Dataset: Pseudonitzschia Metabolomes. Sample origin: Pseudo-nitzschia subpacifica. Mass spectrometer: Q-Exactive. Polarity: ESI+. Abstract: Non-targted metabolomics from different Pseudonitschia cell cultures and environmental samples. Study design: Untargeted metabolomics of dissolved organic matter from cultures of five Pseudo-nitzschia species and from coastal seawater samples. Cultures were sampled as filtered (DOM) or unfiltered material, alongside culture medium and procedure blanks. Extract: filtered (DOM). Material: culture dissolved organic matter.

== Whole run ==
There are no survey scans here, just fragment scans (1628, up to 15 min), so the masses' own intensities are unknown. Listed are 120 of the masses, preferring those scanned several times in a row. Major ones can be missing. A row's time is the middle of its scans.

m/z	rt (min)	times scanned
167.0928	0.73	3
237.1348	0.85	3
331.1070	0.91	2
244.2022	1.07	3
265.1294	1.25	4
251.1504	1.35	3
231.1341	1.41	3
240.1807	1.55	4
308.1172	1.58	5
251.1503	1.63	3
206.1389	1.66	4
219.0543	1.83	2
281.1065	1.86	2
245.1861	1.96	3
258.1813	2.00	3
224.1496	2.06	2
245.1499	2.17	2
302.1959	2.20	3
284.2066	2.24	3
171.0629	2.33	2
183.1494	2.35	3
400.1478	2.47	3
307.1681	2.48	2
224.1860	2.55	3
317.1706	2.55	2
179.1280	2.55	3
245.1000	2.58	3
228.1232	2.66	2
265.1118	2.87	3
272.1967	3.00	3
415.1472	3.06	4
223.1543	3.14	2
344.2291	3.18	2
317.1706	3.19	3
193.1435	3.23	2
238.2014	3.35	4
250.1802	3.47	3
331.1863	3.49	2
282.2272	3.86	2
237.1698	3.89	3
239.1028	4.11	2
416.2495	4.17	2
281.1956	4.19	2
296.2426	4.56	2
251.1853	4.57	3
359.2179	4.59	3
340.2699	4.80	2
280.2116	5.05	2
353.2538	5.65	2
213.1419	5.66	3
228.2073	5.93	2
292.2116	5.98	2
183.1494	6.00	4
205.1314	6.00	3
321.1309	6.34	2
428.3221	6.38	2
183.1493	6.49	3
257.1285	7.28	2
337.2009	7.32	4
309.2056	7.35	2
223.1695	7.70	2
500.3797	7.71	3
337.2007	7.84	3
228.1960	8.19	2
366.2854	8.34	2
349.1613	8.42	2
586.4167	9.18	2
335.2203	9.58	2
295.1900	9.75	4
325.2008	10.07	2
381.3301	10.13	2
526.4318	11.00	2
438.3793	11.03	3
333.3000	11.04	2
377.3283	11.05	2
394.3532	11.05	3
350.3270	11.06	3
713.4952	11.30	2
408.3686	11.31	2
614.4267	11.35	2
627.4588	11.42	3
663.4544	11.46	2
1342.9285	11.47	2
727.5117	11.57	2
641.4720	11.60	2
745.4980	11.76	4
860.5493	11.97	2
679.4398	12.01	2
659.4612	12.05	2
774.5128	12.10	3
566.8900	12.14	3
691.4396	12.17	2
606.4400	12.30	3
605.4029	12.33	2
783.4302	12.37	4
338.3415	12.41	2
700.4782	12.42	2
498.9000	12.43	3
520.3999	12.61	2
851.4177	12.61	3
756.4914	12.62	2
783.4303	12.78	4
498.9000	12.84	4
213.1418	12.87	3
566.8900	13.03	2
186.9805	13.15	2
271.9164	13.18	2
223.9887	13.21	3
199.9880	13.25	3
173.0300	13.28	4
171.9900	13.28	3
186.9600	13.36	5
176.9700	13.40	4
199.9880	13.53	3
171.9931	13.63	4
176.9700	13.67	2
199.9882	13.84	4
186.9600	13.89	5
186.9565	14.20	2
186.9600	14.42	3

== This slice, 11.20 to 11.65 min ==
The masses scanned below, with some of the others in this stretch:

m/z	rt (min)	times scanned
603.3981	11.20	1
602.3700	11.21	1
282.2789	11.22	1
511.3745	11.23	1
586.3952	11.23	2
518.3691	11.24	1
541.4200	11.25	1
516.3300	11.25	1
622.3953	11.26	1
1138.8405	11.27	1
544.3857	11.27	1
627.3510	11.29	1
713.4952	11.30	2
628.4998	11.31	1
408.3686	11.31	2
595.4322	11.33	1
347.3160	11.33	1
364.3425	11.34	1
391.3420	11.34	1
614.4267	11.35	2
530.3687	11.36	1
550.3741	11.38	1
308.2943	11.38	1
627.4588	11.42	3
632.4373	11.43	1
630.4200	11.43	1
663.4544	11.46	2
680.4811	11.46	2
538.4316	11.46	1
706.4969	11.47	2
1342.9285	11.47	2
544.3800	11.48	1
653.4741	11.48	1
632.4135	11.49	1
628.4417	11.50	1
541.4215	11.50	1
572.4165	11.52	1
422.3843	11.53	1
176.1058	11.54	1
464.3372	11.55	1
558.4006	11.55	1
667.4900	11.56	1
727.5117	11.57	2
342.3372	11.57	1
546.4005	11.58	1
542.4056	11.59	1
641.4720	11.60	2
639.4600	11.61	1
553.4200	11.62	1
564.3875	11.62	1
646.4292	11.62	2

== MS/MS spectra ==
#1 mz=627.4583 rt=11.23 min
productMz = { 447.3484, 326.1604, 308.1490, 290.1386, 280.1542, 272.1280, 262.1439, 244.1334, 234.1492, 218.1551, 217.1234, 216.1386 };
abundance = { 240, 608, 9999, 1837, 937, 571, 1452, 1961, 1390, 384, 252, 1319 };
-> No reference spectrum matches. Candidate ion formulas, none certain: C34H63N2O8+, score 0.70. Assuming C34H63N2O8+: peaks explained: 326.1604 C16H24NO6+, 308.1490 C16H22NO5+, 290.1386 C16H20NO4+, 280.1542 C15H22NO4+, 272.1280 C16H18NO3+, 262.1439 C15H20NO3+, 244.1334 C15H18NO2+, 234.1492 C14H20NO2+, 216.1386 C14H18NO+.

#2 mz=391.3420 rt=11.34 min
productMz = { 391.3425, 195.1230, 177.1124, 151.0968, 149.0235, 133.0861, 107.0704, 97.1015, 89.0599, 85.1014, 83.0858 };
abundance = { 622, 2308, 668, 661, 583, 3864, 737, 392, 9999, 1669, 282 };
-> The ion is C22H47O5+.
Peak formulas, by exact mass:
- m/z 391.3425 C22H47O5+ precursor
- m/z 195.1230 C8H19O5+
- m/z 151.0968 C6H15O4+
- m/z 107.0704 C4H11O3+
- m/z 85.1014 C6H13+

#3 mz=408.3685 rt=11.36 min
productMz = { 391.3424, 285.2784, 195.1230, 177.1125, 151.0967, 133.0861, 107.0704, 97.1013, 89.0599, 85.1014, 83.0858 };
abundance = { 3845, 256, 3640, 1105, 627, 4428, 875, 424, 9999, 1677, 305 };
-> [M+NH4]+ of C22H46O5; a weak lead is 2-[2-[2-(2-tetradecoxyethoxy)ethoxy]ethoxy]ethanol, CCCCCCCCCCCCCCOCCOCCOCCOCCO or something close to it.
Peak formulas, by exact mass:
- m/z 391.3424 C22H47O5+ (NH3 lost)
- m/z 195.1230 C8H19O5+
- m/z 151.0967 C6H15O4+
- m/z 107.0704 C4H11O3+
- m/z 97.1013 C7H13+
- m/z 85.1014 C6H13+

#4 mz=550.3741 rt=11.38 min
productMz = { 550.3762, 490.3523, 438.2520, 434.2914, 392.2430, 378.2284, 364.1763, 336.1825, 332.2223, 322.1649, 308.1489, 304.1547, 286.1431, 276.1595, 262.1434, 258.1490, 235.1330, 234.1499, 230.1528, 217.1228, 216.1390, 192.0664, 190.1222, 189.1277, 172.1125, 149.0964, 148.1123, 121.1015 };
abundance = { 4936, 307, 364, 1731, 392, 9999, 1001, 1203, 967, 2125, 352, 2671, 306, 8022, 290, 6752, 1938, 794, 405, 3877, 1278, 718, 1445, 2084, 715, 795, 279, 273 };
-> Best ion formula, uncertain: C31H52NO7+. A better scan would help confirm this.
Peak formulas, by exact mass:
- m/z 550.3762 C31H52NO7+ precursor
- m/z 434.2914 C25H40NO5+
- m/z 378.2284 C21H32NO5+
- m/z 364.1763 C19H26NO6+
- m/z 332.2223 C20H30NO3+
- m/z 322.1649 C17H24NO5+
- m/z 304.1547 C17H22NO4+
- m/z 276.1595 C16H22NO3+
- m/z 258.1490 C16H20NO2+
- m/z 235.1330 C14H19O3+
- m/z 234.1499 C14H20NO2+
- m/z 217.1228 C14H17O2+
- m/z 216.1390 C14H18NO+
- m/z 192.0664 C10H10NO3+
- m/z 190.1222 C12H16NO+
- m/z 189.1277 C13H17O+
- m/z 172.1125 C12H14N+
- m/z 149.0964 C10H13O+

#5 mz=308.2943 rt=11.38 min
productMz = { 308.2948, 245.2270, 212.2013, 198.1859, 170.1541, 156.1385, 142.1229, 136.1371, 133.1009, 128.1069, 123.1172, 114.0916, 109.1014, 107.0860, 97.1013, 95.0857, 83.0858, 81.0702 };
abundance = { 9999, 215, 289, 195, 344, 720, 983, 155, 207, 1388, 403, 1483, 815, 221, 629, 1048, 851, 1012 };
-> C20H38NO+; most likely C20H37NO as [M+H]+. No structure assigned.
Peak formulas, by exact mass:
- m/z 308.2948 C20H38NO+ precursor
- m/z 245.2270 C18H29+
- m/z 212.2013 C13H26NO+ (C7H12 lost)
- m/z 198.1859 C12H24NO+
- m/z 170.1541 C10H20NO+
- m/z 156.1385 C9H18NO+
- m/z 142.1229 C8H16NO+
- m/z 133.1009 C10H13+
- m/z 128.1069 C7H14NO+
- m/z 123.1172 C9H15+
- m/z 114.0916 C6H12NO+
- m/z 109.1014 C8H13+
- m/z 107.0860 C8H11+
- m/z 97.1013 C7H13+
- m/z 95.0857 C7H11+
- m/z 83.0858 C6H11+
- m/z 81.0702 C6H9+

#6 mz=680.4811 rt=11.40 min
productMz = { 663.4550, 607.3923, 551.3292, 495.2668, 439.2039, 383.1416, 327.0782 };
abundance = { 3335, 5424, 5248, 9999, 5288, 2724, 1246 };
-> [M+NH4]+ of C42H63O4P, probably Tris(2,4-di-tert-butylphenyl)phosphate, CC(C)(C)c1ccc(OP(=O)(Oc2ccc(C(C)(C)C)cc2C(C)(C)C)Oc2ccc(C(C)(C)C)cc2C(C)(C)C)c(C(C)(C)C)c1.
Peak formulas, by exact mass:
- m/z 663.4550 C42H64O4P+ (NH3 lost)
- m/z 607.3923 C38H56O4P+ (C4H11N lost)
- m/z 551.3292 C34H48O4P+
- m/z 495.2668 C30H40O4P+
- m/z 439.2039 C26H32O4P+
- m/z 383.1416 C22H24O4P+
- m/z 327.0782 C18H16O4P+
Candidates for C42H63O4P [M+NH4]+, with the chance of each:
- Tris(2,4-di-tert-butylphenyl)phosphate, CC(C)(C)c1ccc(OP(=O)(Oc2ccc(C(C)(C)C)cc2C(C)(C)C)Oc2ccc(C(C)(C)C)cc2C(C)(C)C)c(C(C)(C)C)c1, p=0.84
- none of these, p=0.16

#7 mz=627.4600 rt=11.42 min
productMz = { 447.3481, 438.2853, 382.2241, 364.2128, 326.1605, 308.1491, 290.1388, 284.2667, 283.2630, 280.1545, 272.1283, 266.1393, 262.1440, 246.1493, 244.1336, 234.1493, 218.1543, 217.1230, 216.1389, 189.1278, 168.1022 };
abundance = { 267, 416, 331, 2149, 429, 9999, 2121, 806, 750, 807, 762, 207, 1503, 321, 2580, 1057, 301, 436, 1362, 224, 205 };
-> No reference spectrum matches. Candidate ion formulas, none certain: C34H63N2O8+, score 0.09.

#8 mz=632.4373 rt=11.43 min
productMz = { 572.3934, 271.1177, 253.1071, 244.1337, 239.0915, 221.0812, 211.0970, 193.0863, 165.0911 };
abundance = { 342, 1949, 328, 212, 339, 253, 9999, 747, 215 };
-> Best ion formula, uncertain: C33H62NO10+. This ion alone may not settle the call.
Peak formulas, by exact mass:
- m/z 271.1177 C13H19O6+
- m/z 211.0970 C11H15O4+
- m/z 193.0863 C11H13O3+

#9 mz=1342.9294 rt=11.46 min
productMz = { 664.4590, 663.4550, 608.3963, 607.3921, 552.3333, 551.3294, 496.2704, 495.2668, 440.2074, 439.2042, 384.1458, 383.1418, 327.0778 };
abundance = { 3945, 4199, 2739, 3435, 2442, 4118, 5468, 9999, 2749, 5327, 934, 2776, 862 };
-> Appears at about the same time as scan 6, and together they fit one molecule, C42H63O4P, as [M+NH4]+ there and [2M+NH4]+ here. That would make the ion C84H130NO8P2+.

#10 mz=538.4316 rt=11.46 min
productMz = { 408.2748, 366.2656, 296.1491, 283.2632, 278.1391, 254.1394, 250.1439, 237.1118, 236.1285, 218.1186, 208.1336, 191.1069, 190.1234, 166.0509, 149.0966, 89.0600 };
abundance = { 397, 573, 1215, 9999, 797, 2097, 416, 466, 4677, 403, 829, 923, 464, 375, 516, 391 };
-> Best ion formula, uncertain: C28H60NO8+.
Peak formulas, by exact mass:
- m/z 283.2632 C18H35O2+
- m/z 254.1394 C13H20NO4+
- m/z 250.1439 C14H20NO3+
- m/z 237.1118 C13H17O4+
- m/z 236.1285 C13H18NO3+
- m/z 218.1186 C13H16NO2+
- m/z 208.1336 C12H18NO2+
- m/z 191.1069 C12H15O2+
- m/z 190.1234 C12H16NO+
- m/z 149.0966 C10H13O+

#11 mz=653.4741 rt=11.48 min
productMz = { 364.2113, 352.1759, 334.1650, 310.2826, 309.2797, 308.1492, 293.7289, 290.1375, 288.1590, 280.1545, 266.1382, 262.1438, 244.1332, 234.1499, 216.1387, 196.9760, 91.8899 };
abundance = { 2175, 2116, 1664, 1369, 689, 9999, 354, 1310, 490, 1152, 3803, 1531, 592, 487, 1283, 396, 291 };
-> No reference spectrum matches. Candidate ion formulas, none certain: C36H65N2O8+, score 0.58. Assuming C36H65N2O8+: peaks explained: 364.2113 C20H30NO5+, 352.1759 C18H26NO6+, 334.1650 C18H24NO5+, 309.2797 C20H37O2+, 308.1492 C16H22NO5+, 288.1590 C17H22NO3+, 280.1545 C15H22NO4+, 266.1382 C14H20NO4+, 262.1438 C15H20NO3+, 244.1332 C15H18NO2+, 234.1499 C14H20NO2+, 216.1387 C14H18NO+.

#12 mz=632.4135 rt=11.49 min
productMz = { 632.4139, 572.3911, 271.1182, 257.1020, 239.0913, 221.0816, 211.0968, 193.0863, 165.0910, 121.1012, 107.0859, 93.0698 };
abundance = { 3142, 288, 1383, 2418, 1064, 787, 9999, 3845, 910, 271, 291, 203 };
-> Best ion formula, uncertain: C34H59NNaO8+. This ion alone may not settle the call.
Peak formulas, by exact mass:
- m/z 632.4139 C34H59NNaO8+ precursor
- m/z 271.1182 C13H19O6+
- m/z 257.1020 C12H17O6+
- m/z 239.0913 C12H15O5+
- m/z 221.0816 C12H13O4+
- m/z 211.0968 C11H15O4+
- m/z 193.0863 C11H13O3+
- m/z 165.0910 C10H13O2+

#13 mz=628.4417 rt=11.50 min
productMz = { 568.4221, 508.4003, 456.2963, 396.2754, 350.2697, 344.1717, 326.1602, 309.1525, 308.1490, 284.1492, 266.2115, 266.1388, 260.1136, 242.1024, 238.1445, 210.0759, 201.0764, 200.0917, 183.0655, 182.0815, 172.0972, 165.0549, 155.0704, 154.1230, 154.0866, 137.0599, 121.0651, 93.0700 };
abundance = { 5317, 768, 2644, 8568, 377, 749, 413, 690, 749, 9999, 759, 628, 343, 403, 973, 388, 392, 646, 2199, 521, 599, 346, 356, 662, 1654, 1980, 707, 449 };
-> C34H62NO9+; most likely C34H61NO9 as [M+H]+. No structure assigned.
Peak formulas, by exact mass:
- m/z 568.4221 C32H58NO7+ (C2H4O2 lost)
- m/z 508.4003 C30H54NO5+
- m/z 456.2963 C24H42NO7+
- m/z 396.2754 C22H38NO5+
- m/z 344.1717 C16H26NO7+
- m/z 326.1602 C16H24NO6+
- m/z 308.1490 C16H22NO5+
- m/z 284.1492 C14H22NO5+
- m/z 266.2115 C16H28NO2+
- m/z 266.1388 C14H20NO4+
- m/z 242.1024 C11H16NO5+
- m/z 238.1445 C13H20NO3+
- m/z 200.0917 C9H14NO4+
- m/z 183.0655 C9H11O4+
- m/z 182.0815 C9H12NO3+
- m/z 172.0972 C8H14NO3+
- m/z 154.1230 C9H16NO+
- m/z 154.0866 C8H12NO2+
- m/z 137.0599 C8H9O2+
- m/z 121.0651 C8H9O+
- m/z 93.0700 C7H9+

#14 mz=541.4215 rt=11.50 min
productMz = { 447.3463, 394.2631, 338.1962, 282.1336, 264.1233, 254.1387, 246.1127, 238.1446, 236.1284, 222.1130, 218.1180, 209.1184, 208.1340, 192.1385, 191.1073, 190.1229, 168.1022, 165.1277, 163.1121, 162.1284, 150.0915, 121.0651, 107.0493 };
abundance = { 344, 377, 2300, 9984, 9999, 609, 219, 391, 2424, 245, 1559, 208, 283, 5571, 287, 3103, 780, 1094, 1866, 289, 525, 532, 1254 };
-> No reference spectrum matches. Candidate ion formulas, none certain: C30H57N2O6+, score 0.84. Top candidate: [M+NH4]+ of C30H53NO6. Assuming C30H57N2O6+: fragments: 282.1336 C14H20NO5+, 264.1233 C14H18NO4+, 254.1387 C13H20NO4+, 236.1284 C13H18NO3+, 218.1180 C13H16NO2+, 192.1385 C12H18NO+, 190.1229 C12H16NO+, 168.1022 C9H14NO2+, 165.1277 C11H17O+, 163.1121 C11H15O+, 150.0915 C9H12NO+, 121.0651 C8H9O+, 107.0493 C7H7O+.

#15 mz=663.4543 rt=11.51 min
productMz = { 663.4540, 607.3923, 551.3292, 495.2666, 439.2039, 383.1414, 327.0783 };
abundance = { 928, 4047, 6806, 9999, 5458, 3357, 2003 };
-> Elutes with scan 6, and the two masses fit one molecule, C42H63O4P, as [M+NH4]+ there and [M+H]+ here. [M+H]+ of Tris(2,4-di-tert-butylphenyl)phosphate (C42H63O4P); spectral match. CC(C)(C)c1ccc(OP(=O)(Oc2ccc(C(C)(C)C)cc2C(C)(C)C)Oc2ccc(C(C)(C)C)cc2C(C)(C)C)c(C(C)(C)C)c1.
Peak formulas, by exact mass:
- m/z 663.4540 C42H64O4P+ precursor
- m/z 607.3923 C38H56O4P+ (C4H8 lost)
- m/z 551.3292 C34H48O4P+
- m/z 495.2666 C30H40O4P+
- m/z 439.2039 C26H32O4P+
- m/z 383.1414 C22H24O4P+

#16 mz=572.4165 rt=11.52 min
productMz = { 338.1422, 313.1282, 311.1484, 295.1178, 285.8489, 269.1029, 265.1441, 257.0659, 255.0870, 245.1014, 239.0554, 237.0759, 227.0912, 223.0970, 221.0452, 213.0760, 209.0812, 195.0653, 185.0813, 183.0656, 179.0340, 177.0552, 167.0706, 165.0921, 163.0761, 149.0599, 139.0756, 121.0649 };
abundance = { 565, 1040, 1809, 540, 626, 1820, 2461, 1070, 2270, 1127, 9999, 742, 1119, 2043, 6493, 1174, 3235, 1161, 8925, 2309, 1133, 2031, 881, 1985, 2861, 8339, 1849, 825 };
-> C31H58NO8+; most likely C31H54O8 as [M+NH4]+. No structure assigned.
Peak formulas, by exact mass:
- m/z 313.1282 C15H21O7+
- m/z 311.1484 C16H23O6+
- m/z 295.1178 C15H19O6+
- m/z 269.1029 C13H17O6+
- m/z 265.1441 C15H21O4+
- m/z 257.0659 C11H13O7+
- m/z 255.0870 C12H15O6+
- m/z 245.1014 C11H17O6+
- m/z 239.0554 C11H11O6+
- m/z 237.0759 C12H13O5+
- m/z 227.0912 C11H15O5+
- m/z 223.0970 C12H15O4+
- m/z 221.0452 C11H9O5+
- m/z 213.0760 C10H13O5+
- m/z 209.0812 C11H13O4+
- m/z 195.0653 C10H11O4+
- m/z 185.0813 C9H13O4+
- m/z 183.0656 C9H11O4+
- m/z 179.0340 C9H7O4+
- m/z 177.0552 C10H9O3+
- m/z 167.0706 C9H11O3+
- m/z 165.0921 C10H13O2+
- m/z 163.0761 C10H11O2+
- m/z 149.0599 C9H9O2+
- m/z 139.0756 C8H11O2+
- m/z 121.0649 C8H9O+

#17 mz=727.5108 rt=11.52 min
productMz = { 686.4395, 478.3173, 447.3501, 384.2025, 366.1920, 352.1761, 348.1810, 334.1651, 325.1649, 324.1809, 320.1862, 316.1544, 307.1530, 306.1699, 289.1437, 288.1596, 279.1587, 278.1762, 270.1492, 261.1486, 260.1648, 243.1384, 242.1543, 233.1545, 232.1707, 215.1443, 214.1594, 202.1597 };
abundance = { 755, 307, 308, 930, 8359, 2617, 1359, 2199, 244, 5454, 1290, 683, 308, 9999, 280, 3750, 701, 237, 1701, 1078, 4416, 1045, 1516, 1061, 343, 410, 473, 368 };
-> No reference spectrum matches. Candidate ion formulas, none certain: C39H71N2O10+, score 0.63. Assuming C39H71N2O10+: peaks explained: 384.2025 C19H30NO7+, 366.1920 C19H28NO6+, 352.1761 C18H26NO6+, 348.1810 C19H26NO5+, 334.1651 C18H24NO5+, 324.1809 C17H26NO5+, 320.1862 C18H26NO4+, 316.1544 C18H22NO4+, 306.1699 C17H24NO4+, 288.1596 C17H22NO3+, 279.1587 C16H23O4+, 270.1492 C17H20NO2+, 261.1486 C16H21O3+, 260.1648 C16H22NO2+, 243.1384 C16H19O2+, 242.1543 C16H20NO+, 233.1545 C15H21O2+, 215.1443 C15H19O+, 214.1594 C15H20N+.

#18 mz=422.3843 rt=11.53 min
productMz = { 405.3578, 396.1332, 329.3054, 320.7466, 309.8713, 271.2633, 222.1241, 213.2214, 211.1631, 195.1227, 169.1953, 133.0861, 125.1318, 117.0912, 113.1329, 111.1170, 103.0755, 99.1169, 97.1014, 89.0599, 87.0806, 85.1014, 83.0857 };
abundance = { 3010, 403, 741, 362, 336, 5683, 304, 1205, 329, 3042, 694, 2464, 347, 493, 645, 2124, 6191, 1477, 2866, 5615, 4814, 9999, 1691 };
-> C23H52NO5+; most likely C23H48O5 as [M+NH4]+. No structure assigned.
Peak formulas, by exact mass:
- m/z 405.3578 C23H49O5+ (NH3 lost)
- m/z 329.3054 C20H41O3+
- m/z 213.2214 C14H29O+
- m/z 195.1227 C8H19O5+
- m/z 169.1953 C12H25+
- m/z 117.0912 C6H13O2+
- m/z 113.1329 C8H17+
- m/z 111.1170 C8H15+
- m/z 103.0755 C5H11O2+
- m/z 99.1169 C7H15+
- m/z 97.1014 C7H13+
- m/z 87.0806 C5H11O+
- m/z 85.1014 C6H13+
- m/z 83.0857 C6H11+
Candidates for C23H48O5 [M+NH4]+, with the chance of each:
- CCCCCCCCCCCCOCCOCC(C)OCC(C)OCC(C)O (in silico), p=0.17
- none of these, p=0.83

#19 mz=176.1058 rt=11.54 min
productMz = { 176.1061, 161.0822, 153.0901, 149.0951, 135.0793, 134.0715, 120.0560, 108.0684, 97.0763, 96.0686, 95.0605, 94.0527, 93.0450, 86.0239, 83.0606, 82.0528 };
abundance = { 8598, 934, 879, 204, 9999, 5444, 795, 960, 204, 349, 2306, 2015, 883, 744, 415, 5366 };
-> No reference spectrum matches. No formula scored well. Fragments with one fitting formula: 161.0822 C8H9N4+, 134.0715 C7H8N3+, 120.0560 C6H6N3+.

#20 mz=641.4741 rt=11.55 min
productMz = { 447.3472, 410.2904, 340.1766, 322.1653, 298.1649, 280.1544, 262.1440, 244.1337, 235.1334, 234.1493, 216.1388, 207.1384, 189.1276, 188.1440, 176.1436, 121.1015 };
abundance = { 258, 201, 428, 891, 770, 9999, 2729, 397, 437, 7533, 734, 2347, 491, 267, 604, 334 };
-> Best ion formula, uncertain: C35H65N2O8+.
Peak formulas, by exact mass:
- m/z 340.1766 C17H26NO6+
- m/z 322.1653 C17H24NO5+
- m/z 298.1649 C15H24NO5+
- m/z 280.1544 C15H22NO4+
- m/z 262.1440 C15H20NO3+
- m/z 235.1334 C14H19O3+
- m/z 234.1493 C14H20NO2+
- m/z 216.1388 C14H18NO+
- m/z 207.1384 C13H19O2+
- m/z 189.1276 C13H17O+
- m/z 176.1436 C12H18N+

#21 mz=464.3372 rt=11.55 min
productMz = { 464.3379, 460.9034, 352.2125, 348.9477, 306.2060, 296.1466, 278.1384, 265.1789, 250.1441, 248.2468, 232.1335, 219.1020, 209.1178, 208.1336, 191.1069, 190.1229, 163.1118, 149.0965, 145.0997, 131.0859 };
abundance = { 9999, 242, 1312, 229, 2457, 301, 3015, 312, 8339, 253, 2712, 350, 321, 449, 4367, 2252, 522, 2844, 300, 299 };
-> The ion is C27H46NO5+.
Peak formulas, by exact mass:
- m/z 464.3379 C27H46NO5+ precursor
- m/z 352.2125 C19H30NO5+
- m/z 306.2060 C18H28NO3+
- m/z 278.1384 C15H20NO4+
- m/z 250.1441 C14H20NO3+
- m/z 232.1335 C14H18NO2+
- m/z 219.1020 C13H15O3+
- m/z 208.1336 C12H18NO2+
- m/z 191.1069 C12H15O2+
- m/z 190.1229 C12H16NO+
- m/z 163.1118 C11H15O+
- m/z 149.0965 C10H13O+

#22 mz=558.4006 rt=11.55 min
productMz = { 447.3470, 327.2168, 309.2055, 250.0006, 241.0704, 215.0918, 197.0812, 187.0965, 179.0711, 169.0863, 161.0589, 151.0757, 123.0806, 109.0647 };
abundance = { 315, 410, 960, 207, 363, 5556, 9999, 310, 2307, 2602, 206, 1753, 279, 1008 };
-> C30H56NO8+; most likely C30H52O8 as [M+NH4]+. No structure assigned.
Peak formulas, by exact mass:
- m/z 327.2168 C18H31O5+
- m/z 309.2055 C18H29O4+
- m/z 215.0918 C10H15O5+
- m/z 197.0812 C10H13O4+
- m/z 179.0711 C10H11O3+
- m/z 169.0863 C9H13O3+
- m/z 151.0757 C9H11O2+
- m/z 109.0647 C7H9O+

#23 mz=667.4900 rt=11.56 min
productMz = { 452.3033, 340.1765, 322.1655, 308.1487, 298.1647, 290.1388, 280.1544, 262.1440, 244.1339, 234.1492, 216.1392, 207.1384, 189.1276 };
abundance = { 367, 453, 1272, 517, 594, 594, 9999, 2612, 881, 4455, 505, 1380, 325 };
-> Best ion formula, uncertain: C37H67N2O8+.
Peak formulas, by exact mass:
- m/z 340.1765 C17H26NO6+
- m/z 322.1655 C17H24NO5+
- m/z 308.1487 C16H22NO5+
- m/z 298.1647 C15H24NO5+
- m/z 290.1388 C16H20NO4+
- m/z 280.1544 C15H22NO4+
- m/z 262.1440 C15H20NO3+
- m/z 244.1339 C15H18NO2+
- m/z 234.1492 C14H20NO2+
- m/z 216.1392 C14H18NO+
- m/z 207.1384 C13H19O2+

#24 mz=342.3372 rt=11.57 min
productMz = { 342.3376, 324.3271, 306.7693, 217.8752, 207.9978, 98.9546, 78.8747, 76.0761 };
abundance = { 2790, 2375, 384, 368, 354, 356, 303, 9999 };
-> The ion is C21H44NO2+.
Peak formulas, by exact mass:
- m/z 342.3376 C21H44NO2+ precursor
- m/z 324.3271 C21H42NO+ (H2O lost)
- m/z 76.0761 C3H10NO+

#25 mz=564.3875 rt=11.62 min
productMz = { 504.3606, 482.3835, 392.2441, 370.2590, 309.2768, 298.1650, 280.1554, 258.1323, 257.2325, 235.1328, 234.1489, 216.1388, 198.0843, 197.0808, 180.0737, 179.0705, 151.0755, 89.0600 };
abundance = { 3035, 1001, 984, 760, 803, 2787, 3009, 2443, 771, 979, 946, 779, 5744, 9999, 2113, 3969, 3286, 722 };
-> C30H55NNaO7+; most likely C30H55NO7 as [M+Na]+. No structure assigned. A better scan would help confirm this.
Peak formulas, by exact mass:
- m/z 370.2590 C20H36NO5+
- m/z 309.2768 C18H38NaO2+
- m/z 298.1650 C15H24NO5+
- m/z 280.1554 C15H22NO4+
- m/z 258.1323 C10H21NNaO5+
- m/z 235.1328 C14H19O3+
- m/z 234.1489 C14H20NO2+
- m/z 216.1388 C14H18NO+
- m/z 197.0808 C10H13O4+
- m/z 179.0705 C10H11O3+
- m/z 151.0755 C9H11O2+

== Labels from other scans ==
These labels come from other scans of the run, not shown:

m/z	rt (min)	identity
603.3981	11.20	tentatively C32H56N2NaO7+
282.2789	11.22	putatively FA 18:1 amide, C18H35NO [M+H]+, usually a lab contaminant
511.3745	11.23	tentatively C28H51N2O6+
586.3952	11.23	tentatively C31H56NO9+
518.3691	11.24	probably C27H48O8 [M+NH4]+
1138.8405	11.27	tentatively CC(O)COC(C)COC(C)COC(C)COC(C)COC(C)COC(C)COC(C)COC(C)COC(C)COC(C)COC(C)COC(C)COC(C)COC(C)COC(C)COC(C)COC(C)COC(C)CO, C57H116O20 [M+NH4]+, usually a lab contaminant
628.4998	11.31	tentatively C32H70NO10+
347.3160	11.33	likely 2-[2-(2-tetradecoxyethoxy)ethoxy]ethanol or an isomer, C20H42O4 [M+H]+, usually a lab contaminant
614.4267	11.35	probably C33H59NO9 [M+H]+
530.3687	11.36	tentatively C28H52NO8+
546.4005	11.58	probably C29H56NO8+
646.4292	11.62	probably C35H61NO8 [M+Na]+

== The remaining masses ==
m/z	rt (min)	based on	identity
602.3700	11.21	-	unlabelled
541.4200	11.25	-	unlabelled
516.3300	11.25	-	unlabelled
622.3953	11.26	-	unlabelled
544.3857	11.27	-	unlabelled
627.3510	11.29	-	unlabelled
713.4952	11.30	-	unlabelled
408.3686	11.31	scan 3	tentatively 2-[2-[2-(2-tetradecoxyethoxy)ethoxy]ethoxy]ethanol or an isomer, C22H46O5 [M+NH4]+, usually a lab contaminant
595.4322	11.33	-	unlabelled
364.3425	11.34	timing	probably [M+NH4]+ of the molecule that gives 347.3160 (likely 2-[2-(2-tetradecoxyethoxy)ethoxy]ethanol or an isomer), usually a lab contaminant
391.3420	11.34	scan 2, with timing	probably [M+H]+ of the molecule that gives 408.3686 (C22H46O5), usually a lab contaminant
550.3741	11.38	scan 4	tentatively C31H52NO7+
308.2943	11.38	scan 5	probably C20H37NO [M+H]+
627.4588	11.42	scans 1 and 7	unlabelled
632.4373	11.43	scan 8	tentatively C33H62NO10+
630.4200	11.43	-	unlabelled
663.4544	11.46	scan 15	putatively Tris(2,4-di-tert-butylphenyl)phosphate, C42H63O4P [M+H]+, usually a lab contaminant
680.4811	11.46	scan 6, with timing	probably [M+NH4]+ of the molecule that gives 663.4544 (putatively Tris(2,4-di-tert-butylphenyl)phosphate), usually a lab contaminant
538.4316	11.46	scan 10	tentatively C28H60NO8+
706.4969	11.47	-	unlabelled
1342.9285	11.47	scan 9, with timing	probably [2M+NH4]+ of the molecule that gives 663.4544 (putatively Tris(2,4-di-tert-butylphenyl)phosphate), usually a lab contaminant
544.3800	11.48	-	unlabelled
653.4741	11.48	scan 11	unlabelled
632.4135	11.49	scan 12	tentatively C34H59NNaO8+
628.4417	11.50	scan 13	probably C34H61NO9 [M+H]+
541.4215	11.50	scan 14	unlabelled
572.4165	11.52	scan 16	probably C31H54O8 [M+NH4]+
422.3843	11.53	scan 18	probably C23H48O5 [M+NH4]+
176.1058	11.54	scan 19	unlabelled
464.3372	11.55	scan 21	C27H46NO5+
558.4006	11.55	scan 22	probably C30H52O8 [M+NH4]+
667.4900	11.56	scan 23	tentatively C37H67N2O8+
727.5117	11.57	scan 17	unlabelled
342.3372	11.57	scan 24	C21H44NO2+
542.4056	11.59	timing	probably [M+H]+ of the molecule that gives 564.3875 (C30H55NO7)
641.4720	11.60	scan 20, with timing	probably [M+NH4]+ of the molecule that gives 646.4292 (C35H61NO8)
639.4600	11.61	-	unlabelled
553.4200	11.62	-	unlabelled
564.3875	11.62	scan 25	probably C30H55NO7 [M+Na]+

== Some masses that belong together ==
- At 11.31 min, 2 masses probably come from one molecule, tentatively 2-[2-[2-(2-tetradecoxyethoxy)ethoxy]ethoxy]ethanol or an isomer (C22H46O5), usually a lab contaminant: 408.3686 [M+NH4]+ and 391.3420 [M+H]+.
- At 11.33 min, 2 masses probably come from one molecule, likely 2-[2-(2-tetradecoxyethoxy)ethoxy]ethanol or an isomer (C20H42O4), usually a lab contaminant: 347.3160 [M+H]+ and 364.3425 [M+NH4]+.
- At 11.46 min, 3 masses probably come from one molecule, putatively Tris(2,4-di-tert-butylphenyl)phosphate (C42H63O4P), usually a lab contaminant: 663.4544 [M+H]+, 680.4811 [M+NH4]+ and 1342.9285 [2M+NH4]+.
- At 11.62 min, 2 masses probably come from one molecule, C30H55NO7: 564.3875 [M+Na]+ and 542.4056 [M+H]+.
- At 11.62 min, 2 masses probably come from one molecule, C35H61NO8: 646.4292 [M+Na]+ and 641.4720 [M+NH4]+.